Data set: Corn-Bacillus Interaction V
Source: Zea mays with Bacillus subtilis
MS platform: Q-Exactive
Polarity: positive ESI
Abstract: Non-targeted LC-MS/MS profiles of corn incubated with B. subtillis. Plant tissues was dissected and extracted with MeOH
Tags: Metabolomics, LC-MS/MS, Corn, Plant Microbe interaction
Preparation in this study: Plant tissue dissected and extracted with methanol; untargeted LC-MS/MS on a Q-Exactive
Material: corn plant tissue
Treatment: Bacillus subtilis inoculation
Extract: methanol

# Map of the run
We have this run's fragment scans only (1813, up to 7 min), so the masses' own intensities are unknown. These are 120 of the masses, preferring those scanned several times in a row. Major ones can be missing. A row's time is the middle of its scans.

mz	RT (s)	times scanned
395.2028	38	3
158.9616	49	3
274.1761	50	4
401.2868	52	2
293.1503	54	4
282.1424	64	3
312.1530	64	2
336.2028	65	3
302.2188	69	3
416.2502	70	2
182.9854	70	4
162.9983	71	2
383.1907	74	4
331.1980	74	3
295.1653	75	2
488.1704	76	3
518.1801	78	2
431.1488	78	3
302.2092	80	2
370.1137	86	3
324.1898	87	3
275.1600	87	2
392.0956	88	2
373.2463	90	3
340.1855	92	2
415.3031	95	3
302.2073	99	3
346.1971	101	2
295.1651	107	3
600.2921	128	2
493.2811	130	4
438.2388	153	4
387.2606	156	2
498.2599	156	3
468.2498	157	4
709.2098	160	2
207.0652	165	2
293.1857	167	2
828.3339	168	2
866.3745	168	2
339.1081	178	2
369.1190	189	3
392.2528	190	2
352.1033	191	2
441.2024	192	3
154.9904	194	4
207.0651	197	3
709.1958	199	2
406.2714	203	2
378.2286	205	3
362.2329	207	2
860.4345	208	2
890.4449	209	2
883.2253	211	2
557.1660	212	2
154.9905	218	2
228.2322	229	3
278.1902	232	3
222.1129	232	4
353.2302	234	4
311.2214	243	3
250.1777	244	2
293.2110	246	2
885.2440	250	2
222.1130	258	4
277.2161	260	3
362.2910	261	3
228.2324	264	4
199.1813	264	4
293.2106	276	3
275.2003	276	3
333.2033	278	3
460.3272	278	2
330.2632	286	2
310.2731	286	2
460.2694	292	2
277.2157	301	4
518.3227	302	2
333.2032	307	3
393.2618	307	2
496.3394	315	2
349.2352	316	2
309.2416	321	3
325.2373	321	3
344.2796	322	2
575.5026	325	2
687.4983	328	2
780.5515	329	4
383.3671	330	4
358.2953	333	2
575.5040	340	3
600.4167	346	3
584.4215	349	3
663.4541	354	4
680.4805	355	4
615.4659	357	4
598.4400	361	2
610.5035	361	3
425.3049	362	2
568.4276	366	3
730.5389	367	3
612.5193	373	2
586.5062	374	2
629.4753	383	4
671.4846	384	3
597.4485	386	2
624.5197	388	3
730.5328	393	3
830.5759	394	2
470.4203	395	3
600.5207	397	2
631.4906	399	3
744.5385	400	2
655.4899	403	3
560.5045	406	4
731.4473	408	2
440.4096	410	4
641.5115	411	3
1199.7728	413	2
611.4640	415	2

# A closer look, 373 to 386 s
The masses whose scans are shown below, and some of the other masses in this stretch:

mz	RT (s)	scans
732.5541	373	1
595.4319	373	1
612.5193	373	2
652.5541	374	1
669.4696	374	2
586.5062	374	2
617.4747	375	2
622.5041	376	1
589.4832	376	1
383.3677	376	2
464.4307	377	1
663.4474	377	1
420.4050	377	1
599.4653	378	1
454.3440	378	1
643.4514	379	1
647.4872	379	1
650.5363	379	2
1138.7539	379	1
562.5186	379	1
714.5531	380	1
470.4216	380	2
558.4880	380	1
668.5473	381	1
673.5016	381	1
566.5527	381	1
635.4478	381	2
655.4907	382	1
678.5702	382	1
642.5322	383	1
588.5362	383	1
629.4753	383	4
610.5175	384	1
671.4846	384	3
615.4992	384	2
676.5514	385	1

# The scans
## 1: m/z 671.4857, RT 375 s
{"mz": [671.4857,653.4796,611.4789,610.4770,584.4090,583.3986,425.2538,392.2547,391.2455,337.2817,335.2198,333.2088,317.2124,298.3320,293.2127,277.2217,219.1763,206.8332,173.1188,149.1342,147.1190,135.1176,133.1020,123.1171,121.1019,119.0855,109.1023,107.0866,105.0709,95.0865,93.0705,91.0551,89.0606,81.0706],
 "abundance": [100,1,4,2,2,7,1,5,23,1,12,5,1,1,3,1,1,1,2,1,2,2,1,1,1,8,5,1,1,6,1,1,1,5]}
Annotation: Tentative composition C39H68NaO7+.
Peak assignments: 81.0706 C6H9+; 91.0551 C7H7+; 93.0705 C7H9+; 95.0865 C7H11+; 105.0709 C8H9+; 107.0866 C8H11+; 119.0855 C9H11+; 121.1019 C9H13+; 123.1171 C9H15+; 133.1020 C10H13+; 135.1176 C10H15+; 293.2127 C18H29O3+; 317.2124 C20H29O3+; 583.3986 C34H56NaO6+ (C5H12O lost); 653.4796 C39H66NaO6+ (H2O lost); 671.4857 C39H68NaO7+ precursor

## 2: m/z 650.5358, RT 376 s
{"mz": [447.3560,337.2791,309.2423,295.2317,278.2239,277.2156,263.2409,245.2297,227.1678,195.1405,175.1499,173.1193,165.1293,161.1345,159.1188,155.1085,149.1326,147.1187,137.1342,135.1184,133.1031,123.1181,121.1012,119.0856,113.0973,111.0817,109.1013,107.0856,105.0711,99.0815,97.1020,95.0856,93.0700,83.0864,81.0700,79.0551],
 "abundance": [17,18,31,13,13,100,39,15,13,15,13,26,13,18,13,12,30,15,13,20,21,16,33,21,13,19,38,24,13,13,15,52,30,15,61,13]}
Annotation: Tentative composition C39H72NO6+. (p = 0.56).
Peak assignments: 79.0551 C6H7+; 81.0700 C6H9+; 83.0864 C6H11+; 93.0700 C7H9+; 95.0856 C7H11+; 97.1020 C7H13+; 99.0815 C6H11O+; 107.0856 C8H11+; 109.1013 C8H13+; 119.0856 C9H11+; 121.1012 C9H13+; 149.1326 C11H17+; 173.1193 C12H15N+•; 227.1678 C16H21N+•; 277.2156 C18H29O2+; 278.2239 C18H30O2+•; 309.2423 C19H33O3+

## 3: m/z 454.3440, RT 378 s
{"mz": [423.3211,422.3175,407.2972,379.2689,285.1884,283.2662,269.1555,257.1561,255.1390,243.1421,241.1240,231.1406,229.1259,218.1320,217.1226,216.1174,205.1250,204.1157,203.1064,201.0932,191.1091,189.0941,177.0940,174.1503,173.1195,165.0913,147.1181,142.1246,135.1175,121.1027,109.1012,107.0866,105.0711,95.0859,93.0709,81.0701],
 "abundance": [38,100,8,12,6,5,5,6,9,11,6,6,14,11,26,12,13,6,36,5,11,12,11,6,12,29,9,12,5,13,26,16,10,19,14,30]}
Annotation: Losses from the precursor: CH4O to 422.3175. Fragments with one fitting formula: 135.1175 C10H15+, 109.1012 C8H13+, 107.0866 C8H11+, 95.0859 C7H11+, 93.0709 C7H9+, 81.0701 C6H9+.

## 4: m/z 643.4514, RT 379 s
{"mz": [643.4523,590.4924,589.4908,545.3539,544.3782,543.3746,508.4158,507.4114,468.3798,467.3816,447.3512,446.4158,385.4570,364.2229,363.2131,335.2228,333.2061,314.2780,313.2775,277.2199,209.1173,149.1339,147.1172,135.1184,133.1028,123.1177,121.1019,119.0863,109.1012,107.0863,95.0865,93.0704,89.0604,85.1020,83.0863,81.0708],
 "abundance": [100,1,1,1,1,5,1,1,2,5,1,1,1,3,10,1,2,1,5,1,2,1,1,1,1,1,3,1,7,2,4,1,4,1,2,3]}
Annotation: Fragments with one fitting formula: 147.1172 C11H15+, 123.1177 C9H15+, 121.1019 C9H13+, 119.0863 C9H11+, 109.1012 C8H13+, 107.0863 C8H11+, 95.0865 C7H11+, 93.0704 C7H9+, 89.0604 C4H9O2+, 85.1020 C6H13+, 83.0863 C6H11+, 81.0708 C6H9+. Ranked ion formulas (unconfirmed): C34H63N2O9+ 0.13.

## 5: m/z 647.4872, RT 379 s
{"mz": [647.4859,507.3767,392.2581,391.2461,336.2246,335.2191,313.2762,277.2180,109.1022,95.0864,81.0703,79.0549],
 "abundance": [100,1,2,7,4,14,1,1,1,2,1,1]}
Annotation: Ion C37H68NaO7+, likely [M+Na]+ of C37H68O7; structure open. (p = 0.75).
Peak assignments: 79.0549 C6H7+; 81.0703 C6H9+; 95.0864 C7H11+; 109.1022 C8H13+; 277.2180 C18H29O2+; 335.2191 C18H32NaO4+; 391.2461 C21H36NaO5+; 647.4859 C37H68NaO7+ precursor

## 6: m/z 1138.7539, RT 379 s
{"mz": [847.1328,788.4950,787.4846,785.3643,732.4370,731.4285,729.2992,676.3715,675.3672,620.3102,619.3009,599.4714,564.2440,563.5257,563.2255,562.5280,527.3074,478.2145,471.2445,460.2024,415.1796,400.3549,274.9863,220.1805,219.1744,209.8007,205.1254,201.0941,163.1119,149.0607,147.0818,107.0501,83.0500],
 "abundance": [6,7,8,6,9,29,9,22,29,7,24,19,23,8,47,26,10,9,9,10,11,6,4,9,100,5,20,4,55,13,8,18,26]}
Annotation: Fragments with one fitting formula: 107.0501 C7H7O+, 83.0500 C5H7O+.

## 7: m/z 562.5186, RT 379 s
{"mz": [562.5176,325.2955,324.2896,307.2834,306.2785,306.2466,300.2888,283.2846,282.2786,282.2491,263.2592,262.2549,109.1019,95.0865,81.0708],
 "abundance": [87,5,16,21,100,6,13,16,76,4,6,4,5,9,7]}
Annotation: Likely the lipid Cer 36:3;O2 (C36H67NO3, [M+H]+). (p = 0.75).
Peak assignments: 81.0708 C6H9+; 95.0865 C7H11+; 109.1019 C8H13+; 282.2786 C18H36NO+; 300.2888 C18H38NO2+; 306.2785 C20H36NO+; 324.2896 C20H38NO2+; 562.5176 C36H68NO3+ precursor

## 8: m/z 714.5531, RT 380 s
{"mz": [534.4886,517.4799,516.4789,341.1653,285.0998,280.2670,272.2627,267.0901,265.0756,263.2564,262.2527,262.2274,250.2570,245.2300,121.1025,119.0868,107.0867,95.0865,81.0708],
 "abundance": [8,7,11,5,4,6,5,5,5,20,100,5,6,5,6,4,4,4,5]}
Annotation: Ion C40H76NO9+, likely [M+H]+ of C40H75NO9; structure open. (p = 0.94).
Peak assignments: 81.0708 C6H9+; 95.0865 C7H11+; 262.2527 C18H32N+; 516.4789 C34H62NO2+; 534.4886 C34H64NO3+

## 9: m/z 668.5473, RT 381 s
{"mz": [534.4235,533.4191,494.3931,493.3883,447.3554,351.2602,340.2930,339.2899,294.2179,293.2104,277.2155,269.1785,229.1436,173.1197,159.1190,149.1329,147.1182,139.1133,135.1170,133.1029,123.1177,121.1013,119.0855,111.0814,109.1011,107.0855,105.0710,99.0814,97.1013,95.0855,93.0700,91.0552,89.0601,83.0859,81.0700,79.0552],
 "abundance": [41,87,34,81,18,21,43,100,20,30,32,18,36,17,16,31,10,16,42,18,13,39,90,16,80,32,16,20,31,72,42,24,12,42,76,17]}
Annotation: Tentative composition C39H74NO7+. (p = 0.85).
Peak assignments: 79.0552 C6H7+; 81.0700 C6H9+; 83.0859 C6H11+; 91.0552 C7H7+; 93.0700 C7H9+; 95.0855 C7H11+; 97.1013 C7H13+; 99.0814 C6H11O+; 105.0710 C8H9+; 107.0855 C8H11+; 109.1011 C8H13+; 111.0814 C7H11O+; 119.0855 C9H11+; 121.1013 C9H13+; 123.1177 C9H15+; 135.1170 C10H15+; 149.1329 C11H17+; 173.1197 C12H15N+•; 229.1436 C12H21O4+; 269.1785 C18H23NO+•; 277.2155 C18H29O2+; 293.2104 C18H29O3+; 294.2179 C18H30O3+•; 339.2899 C21H39O3+; 493.3883 C30H53O5+

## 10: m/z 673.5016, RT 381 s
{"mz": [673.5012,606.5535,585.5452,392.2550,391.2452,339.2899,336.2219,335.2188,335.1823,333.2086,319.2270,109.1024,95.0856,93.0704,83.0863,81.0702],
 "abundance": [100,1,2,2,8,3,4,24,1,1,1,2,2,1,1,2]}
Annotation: Tentative composition C39H70NaO7+.
Peak assignments: 81.0702 C6H9+; 83.0863 C6H11+; 93.0704 C7H9+; 95.0856 C7H11+; 319.2270 C20H31O3+; 335.1823 C17H28NaO5+; 335.2188 C18H32NaO4+; 339.2899 C21H39O3+; 391.2452 C21H36NaO5+; 673.5012 C39H70NaO7+ precursor

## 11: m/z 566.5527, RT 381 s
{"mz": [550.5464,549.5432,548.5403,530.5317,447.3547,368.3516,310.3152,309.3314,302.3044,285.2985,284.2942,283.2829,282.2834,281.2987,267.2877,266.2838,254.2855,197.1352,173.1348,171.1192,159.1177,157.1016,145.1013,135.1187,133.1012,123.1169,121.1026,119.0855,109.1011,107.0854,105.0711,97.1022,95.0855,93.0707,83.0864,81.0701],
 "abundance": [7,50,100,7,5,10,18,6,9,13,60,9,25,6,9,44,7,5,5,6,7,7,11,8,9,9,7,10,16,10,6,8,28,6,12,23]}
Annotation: A weak lead: Cer 36:1;O2, C36H71NO3, [M+H]+. (p = 0.54).
Peak assignments: 81.0701 C6H9+; 83.0864 C6H11+; 93.0707 C7H9+; 95.0855 C7H11+; 97.1022 C7H13+; 107.0854 C8H11+; 109.1011 C8H13+; 119.0855 C9H11+; 123.1169 C9H15+; 133.1012 C10H13+; 145.1013 C11H13+; 157.1016 C12H13+; 159.1177 C12H15+; 254.2855 C17H36N+; 266.2838 C18H36N+; 284.2942 C18H38NO+; 302.3044 C18H40NO2+; 368.3516 C23H46NO2+; 530.5317 C36H68NO+ (2 H2O lost); 548.5403 C36H70NO2+ (H2O lost)

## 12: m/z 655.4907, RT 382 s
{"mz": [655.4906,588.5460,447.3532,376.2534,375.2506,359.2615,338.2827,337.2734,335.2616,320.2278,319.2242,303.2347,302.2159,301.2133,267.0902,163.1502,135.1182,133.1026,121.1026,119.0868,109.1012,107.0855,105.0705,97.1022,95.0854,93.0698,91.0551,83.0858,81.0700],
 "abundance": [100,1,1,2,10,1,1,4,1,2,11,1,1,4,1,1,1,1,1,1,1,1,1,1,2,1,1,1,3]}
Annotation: Tentative composition C39H68NaO6+.
Peak assignments: 81.0700 C6H9+; 83.0858 C6H11+; 91.0551 C7H7+; 93.0698 C7H9+; 95.0854 C7H11+; 97.1022 C7H13+; 105.0705 C8H9+; 107.0855 C8H11+; 109.1012 C8H13+; 301.2133 C18H30NaO2+; 319.2242 C18H32NaO3+; 655.4906 C39H68NaO6+ precursor

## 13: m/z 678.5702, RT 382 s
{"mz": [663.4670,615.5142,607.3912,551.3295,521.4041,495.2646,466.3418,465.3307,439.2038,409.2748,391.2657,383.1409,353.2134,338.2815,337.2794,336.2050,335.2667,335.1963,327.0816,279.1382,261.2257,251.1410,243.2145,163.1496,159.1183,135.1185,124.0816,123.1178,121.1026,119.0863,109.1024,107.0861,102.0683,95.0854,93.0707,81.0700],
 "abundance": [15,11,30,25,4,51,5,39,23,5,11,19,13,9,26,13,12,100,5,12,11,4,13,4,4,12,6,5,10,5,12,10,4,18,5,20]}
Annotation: Fragments with one fitting formula: 107.0861 C8H11+, 95.0854 C7H11+, 93.0707 C7H9+, 81.0700 C6H9+.

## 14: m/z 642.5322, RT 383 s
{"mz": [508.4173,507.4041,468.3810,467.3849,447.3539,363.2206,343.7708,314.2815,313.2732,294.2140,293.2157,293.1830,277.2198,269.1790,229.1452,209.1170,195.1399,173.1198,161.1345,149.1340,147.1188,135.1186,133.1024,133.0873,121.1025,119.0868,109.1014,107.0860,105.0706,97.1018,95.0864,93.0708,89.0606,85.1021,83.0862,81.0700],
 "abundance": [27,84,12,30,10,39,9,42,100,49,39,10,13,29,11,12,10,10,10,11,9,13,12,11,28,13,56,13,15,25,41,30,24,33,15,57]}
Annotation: Appears at about the same time as scan 5, and the two masses fit one molecule, C37H68O7, as [M+Na]+ there and [M+NH4]+ here. The ion is then C37H72NO7+.
Peak assignments: 81.0700 C6H9+; 83.0862 C6H11+; 85.1021 C6H13+; 93.0708 C7H9+; 95.0864 C7H11+; 97.1018 C7H13+; 105.0706 C8H9+; 107.0860 C8H11+; 109.1014 C8H13+; 173.1198 C12H15N+•; 209.1170 C12H17O3+; 229.1452 C15H19NO+•; 269.1790 C18H23NO+•; 293.2157 C21H27N+•; 313.2732 C19H37O3+

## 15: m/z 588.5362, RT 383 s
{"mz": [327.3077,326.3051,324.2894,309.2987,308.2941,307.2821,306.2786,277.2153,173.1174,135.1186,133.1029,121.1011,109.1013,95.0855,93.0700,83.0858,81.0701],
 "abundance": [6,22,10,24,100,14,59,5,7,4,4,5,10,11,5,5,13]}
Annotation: Elutes with scan 11, and together they fit one molecule, C36H71NO3, as [M+H]+ there and [M+Na]+ here. Likely the lipid Cer 36:1;O2 (C36H71NO3, [M+Na]+). This ion alone may not settle the call. (p = 0.80).
Peak assignments: 81.0701 C6H9+; 83.0858 C6H11+; 93.0700 C7H9+; 95.0855 C7H11+; 109.1013 C8H13+; 121.1011 C9H13+; 173.1174 C9H17O3+; 326.3051 C20H40NO2+

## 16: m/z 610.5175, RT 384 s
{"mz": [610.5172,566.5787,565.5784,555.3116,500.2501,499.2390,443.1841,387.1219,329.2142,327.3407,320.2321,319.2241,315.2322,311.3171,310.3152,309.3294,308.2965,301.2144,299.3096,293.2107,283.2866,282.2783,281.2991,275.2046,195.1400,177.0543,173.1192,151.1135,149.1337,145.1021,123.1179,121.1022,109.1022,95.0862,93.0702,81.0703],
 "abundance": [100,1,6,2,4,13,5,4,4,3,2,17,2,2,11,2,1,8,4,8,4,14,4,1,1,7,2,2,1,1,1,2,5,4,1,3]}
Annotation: Appears at about the same time as scan 15, and the two masses fit one molecule, C36H71NO3, as [M+Na]+ there and [M+2Na-H]+ here. Without that clue: Ion C38H69NNaO3+, likely [M+Na]+ of C38H69NO3; structure open. This ion alone may not settle the call. (p = 0.78).
Peak assignments: 81.0703 C6H9+; 93.0702 C7H9+; 95.0862 C7H11+; 109.1022 C8H13+; 121.1022 C9H13+; 123.1179 C9H15+; 145.1021 C11H13+; 177.0543 C10H9O3+; 282.2783 C18H36NO+; 308.2965 C20H38NO+; 315.2322 C21H31O2+; 319.2241 C18H32NaO3+; 610.5172 C38H69NNaO3+ precursor

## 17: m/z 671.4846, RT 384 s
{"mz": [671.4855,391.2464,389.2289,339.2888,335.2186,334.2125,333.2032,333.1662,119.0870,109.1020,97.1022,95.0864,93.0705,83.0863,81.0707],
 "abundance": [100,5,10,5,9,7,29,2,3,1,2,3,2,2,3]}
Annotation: Tentative composition C39H68NaO7+.
Peak assignments: 81.0707 C6H9+; 83.0863 C6H11+; 93.0705 C7H9+; 95.0864 C7H11+; 97.1022 C7H13+; 109.1020 C8H13+; 333.1662 C17H26NaO5+; 333.2032 C18H30NaO4+; 335.2186 C18H32NaO4+; 389.2289 C21H34NaO5+; 671.4855 C39H68NaO7+ precursor

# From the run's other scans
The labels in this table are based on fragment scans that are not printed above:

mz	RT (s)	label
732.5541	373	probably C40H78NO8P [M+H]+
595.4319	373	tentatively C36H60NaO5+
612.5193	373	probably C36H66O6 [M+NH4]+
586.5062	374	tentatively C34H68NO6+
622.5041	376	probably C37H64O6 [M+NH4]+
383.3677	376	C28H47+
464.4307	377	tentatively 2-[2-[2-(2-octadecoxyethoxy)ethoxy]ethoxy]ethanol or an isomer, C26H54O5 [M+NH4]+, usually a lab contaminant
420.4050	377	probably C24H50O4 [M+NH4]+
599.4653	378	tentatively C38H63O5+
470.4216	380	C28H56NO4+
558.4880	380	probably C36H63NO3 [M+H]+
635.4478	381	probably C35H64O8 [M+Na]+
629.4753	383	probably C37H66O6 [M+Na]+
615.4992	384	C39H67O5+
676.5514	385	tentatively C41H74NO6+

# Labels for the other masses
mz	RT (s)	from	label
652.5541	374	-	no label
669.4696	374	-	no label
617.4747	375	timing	probably [M+Na]+ of the molecule that gives 612.5193 (C36H66O6)
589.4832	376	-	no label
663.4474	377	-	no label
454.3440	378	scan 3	no label
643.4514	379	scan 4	no label
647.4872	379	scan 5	probably C37H68O7 [M+Na]+
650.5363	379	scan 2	tentatively C39H72NO6+
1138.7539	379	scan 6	no label
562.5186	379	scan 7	likely Cer 36:3;O2, C36H67NO3 [M+H]+
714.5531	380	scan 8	probably C40H75NO9 [M+H]+
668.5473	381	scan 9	tentatively C39H74NO7+
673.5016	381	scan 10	tentatively C39H70NaO7+
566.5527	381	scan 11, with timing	probably [M+H]+ of the molecule that gives 588.5362 (likely Cer 36:1;O2)
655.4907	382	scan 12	tentatively C39H68NaO6+
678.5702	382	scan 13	no label
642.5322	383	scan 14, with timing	probably [M+NH4]+ of the molecule that gives 647.4872 (C37H68O7)
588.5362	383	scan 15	likely Cer 36:1;O2, C36H71NO3 [M+Na]+
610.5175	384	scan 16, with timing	probably C38H69NO3 [M+Na]+, though it may just be [M+2Na-H]+ of the molecule that gives 588.5362 (likely Cer 36:1;O2)
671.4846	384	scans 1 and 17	tentatively C39H68NaO7+

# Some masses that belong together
- At 373 s, 2 masses probably come from one molecule, C36H66O6: 612.5193 [M+NH4]+ and 617.4747 [M+Na]+.
- At 379 s, 2 masses probably come from one molecule, C37H68O7: 647.4872 [M+Na]+ and 642.5322 [M+NH4]+.
- At 383 s, 2 masses probably come from one molecule, likely Cer 36:1;O2 (C36H71NO3): 588.5362 [M+Na]+ and 566.5527 [M+H]+.